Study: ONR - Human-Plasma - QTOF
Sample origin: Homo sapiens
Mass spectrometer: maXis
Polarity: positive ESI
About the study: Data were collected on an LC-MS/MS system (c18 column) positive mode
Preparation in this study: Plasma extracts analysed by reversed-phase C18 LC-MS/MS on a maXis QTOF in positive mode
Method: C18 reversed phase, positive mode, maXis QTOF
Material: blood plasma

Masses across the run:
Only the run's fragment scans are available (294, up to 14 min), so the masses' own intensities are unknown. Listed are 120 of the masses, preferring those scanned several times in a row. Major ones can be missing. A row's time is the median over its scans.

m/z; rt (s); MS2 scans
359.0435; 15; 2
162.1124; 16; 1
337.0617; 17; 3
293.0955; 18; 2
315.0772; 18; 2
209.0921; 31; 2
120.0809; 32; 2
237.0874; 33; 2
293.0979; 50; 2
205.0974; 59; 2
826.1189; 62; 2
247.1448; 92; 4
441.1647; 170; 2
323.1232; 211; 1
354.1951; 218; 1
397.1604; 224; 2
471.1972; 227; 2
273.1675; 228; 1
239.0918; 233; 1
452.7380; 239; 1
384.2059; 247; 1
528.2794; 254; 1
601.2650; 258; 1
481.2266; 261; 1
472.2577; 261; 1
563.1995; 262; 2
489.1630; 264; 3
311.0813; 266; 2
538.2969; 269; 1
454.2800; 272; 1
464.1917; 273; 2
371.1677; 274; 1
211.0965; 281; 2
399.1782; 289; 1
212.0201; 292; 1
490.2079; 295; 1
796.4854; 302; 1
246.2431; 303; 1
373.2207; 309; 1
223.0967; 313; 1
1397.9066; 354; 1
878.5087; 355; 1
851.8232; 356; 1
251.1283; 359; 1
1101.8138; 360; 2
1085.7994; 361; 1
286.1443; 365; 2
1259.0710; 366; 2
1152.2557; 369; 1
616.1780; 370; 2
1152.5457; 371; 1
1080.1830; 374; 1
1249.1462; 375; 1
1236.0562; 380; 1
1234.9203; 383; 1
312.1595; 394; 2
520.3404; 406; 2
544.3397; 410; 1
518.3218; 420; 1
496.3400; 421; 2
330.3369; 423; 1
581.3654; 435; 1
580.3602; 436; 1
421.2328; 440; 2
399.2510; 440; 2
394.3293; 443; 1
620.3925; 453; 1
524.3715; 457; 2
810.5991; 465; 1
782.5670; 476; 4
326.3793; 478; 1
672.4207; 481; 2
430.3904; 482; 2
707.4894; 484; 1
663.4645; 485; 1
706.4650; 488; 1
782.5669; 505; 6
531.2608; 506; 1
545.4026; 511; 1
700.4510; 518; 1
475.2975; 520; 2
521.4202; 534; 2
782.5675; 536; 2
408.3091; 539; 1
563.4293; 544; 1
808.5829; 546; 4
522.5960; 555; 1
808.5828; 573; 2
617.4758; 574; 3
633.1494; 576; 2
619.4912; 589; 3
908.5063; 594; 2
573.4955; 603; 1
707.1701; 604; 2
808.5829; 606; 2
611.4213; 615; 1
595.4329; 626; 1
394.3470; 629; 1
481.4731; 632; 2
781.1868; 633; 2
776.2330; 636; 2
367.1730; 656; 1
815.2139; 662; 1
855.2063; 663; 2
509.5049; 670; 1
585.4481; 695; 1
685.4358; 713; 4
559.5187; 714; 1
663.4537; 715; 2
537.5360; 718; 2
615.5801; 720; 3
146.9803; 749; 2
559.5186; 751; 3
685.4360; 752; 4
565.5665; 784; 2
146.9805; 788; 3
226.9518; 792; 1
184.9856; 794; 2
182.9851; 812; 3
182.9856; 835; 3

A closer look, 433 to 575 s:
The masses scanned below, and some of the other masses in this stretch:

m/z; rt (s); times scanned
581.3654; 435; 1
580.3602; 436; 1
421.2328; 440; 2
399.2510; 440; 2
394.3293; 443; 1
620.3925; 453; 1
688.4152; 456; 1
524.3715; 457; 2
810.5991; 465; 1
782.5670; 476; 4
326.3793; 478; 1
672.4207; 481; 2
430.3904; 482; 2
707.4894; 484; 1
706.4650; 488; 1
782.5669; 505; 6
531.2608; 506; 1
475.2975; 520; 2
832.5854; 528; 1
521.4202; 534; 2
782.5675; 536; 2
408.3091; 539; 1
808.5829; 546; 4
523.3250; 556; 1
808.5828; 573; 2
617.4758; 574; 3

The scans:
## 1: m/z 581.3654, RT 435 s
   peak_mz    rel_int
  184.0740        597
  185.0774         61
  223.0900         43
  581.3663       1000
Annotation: Tentatively the lipid PC 20:1;O (C28H54NO9P, [M+H]+). What was isolated is the M+1 isotope of that ion.

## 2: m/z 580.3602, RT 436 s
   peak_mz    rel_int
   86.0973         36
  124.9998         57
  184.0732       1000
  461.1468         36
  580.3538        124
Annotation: Peaks explained: 184.0732 C5H15NO4P+, 124.9998 C2H6O4P+. Ion C28H55NO9P+, likely [M+H]+ of C28H54NO9P; structure open. Class: Glycerophospholipids.

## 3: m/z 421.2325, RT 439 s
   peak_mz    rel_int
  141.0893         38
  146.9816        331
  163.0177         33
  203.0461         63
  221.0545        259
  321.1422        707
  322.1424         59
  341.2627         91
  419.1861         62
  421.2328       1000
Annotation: Assigned ions: 221.0545 C6H15NaO5P+, 146.9816 C2H5NaO4P+, 141.0893 C6H14NaO2+. Ion C18H39NaO7P+, likely [M+Na]+ of C18H39O7P; structure open.

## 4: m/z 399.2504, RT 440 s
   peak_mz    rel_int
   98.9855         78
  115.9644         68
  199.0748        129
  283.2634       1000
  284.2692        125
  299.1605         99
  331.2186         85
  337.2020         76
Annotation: Comes out with scan 3, and the two masses fit one molecule, C18H39O7P, as [M+Na]+ there and [M+H]+ here. So this ion is probably C18H40O7P+.

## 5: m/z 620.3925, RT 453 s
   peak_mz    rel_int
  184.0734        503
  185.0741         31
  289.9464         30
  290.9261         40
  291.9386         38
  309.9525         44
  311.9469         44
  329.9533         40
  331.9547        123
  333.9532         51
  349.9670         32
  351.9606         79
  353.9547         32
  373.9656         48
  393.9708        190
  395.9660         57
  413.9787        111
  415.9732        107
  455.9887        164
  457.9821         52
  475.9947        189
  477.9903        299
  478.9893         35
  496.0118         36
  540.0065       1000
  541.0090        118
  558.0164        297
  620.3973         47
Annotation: Ion formula probably C31H59NO9P+. Much of the strong signal is not assigned to this ion.

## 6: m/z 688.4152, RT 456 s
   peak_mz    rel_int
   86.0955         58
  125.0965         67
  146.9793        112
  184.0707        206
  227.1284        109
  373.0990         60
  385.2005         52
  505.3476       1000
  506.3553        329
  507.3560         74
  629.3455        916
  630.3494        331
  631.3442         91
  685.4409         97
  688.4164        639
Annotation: Assigned ions: 629.3455 C30H55NaO10P+, 227.1284 C12H19O4+. Composition C33H64NNaO10P+; not identified further. Class: Glycerophospholipids.

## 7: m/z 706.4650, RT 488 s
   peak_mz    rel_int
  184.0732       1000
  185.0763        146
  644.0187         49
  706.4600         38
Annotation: Ion C36H69NO10P+, likely [M+H]+ of C36H68NO10P; structure open. Class: Glycerophospholipids.

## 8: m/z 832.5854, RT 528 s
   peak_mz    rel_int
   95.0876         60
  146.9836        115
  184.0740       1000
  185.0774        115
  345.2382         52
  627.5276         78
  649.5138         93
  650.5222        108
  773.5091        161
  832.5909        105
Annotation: Assigned product ions: 773.5091 C43H75NaO8P+, 146.9836 C4H4O4P+. Ion formula probably C46H84NNaO8P+. Class: Glycerophospholipids.

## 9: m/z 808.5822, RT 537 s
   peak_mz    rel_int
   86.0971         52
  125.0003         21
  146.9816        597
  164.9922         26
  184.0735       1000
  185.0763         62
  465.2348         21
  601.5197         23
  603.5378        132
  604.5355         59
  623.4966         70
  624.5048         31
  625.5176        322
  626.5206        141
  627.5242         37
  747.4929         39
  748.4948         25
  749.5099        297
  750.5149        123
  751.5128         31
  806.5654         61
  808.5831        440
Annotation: Neutral losses: C3H9N to 749.5099. By mass alone: 86.0971 C5H12N+. No confident formula. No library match.

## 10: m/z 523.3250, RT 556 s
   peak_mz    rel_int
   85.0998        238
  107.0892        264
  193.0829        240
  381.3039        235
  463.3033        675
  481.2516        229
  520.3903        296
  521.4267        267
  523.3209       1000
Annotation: Neutral losses: C2H4O2 to 463.3033. Ion formula probably C27H48NaO8+. A better scan would help confirm this.

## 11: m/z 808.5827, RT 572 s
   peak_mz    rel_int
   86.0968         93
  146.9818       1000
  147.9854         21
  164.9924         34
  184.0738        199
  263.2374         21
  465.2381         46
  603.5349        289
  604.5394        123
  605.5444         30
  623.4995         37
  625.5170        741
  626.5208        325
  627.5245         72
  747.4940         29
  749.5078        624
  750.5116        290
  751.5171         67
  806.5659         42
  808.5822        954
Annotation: Neutral losses: C3H9N to 749.5078. Fragments: 749.5078 C41H75NaO8P+, 465.2381 C23H39NaO6P+, 146.9818 C2H5NaO4P+, 86.0968 C5H12N+. Ion C44H84NNaO8P+, likely [M+Na]+ of C44H84NO8P; structure open. Class: Glycerophospholipids.

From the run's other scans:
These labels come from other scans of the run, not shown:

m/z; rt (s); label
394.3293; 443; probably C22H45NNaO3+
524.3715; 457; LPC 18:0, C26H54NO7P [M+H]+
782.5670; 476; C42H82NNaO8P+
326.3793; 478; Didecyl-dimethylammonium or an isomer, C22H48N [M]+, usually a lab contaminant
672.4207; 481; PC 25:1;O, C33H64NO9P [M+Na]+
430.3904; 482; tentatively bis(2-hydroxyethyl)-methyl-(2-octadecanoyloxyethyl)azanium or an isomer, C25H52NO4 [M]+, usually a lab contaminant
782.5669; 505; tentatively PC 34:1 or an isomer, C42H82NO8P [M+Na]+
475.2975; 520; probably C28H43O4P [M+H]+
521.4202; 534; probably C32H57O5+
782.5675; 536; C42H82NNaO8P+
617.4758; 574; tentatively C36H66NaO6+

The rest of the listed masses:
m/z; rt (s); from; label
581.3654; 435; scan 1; perhaps an isotope peak of C28H55NO9P+
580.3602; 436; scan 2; probably C28H54NO9P [M+H]+
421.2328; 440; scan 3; probably C18H39O7P [M+Na]+
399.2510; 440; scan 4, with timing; probably [M+H]+ of the molecule that gives 421.2328 (C18H39O7P)
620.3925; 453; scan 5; tentatively C31H59NO9P+ (the spectrum may be mixed)
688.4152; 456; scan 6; C33H64NNaO10P+
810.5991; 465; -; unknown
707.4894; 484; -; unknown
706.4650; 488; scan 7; probably C36H68NO10P [M+H]+
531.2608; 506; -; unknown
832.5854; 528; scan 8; tentatively C46H84NNaO8P+
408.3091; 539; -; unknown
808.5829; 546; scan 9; unknown
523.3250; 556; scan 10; tentatively C27H48NaO8+
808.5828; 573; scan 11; probably C44H84NO8P [M+Na]+

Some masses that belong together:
- At 440 s, 2 masses probably come from one molecule, C18H39O7P: 421.2328 [M+Na]+ and 399.2510 [M+H]+.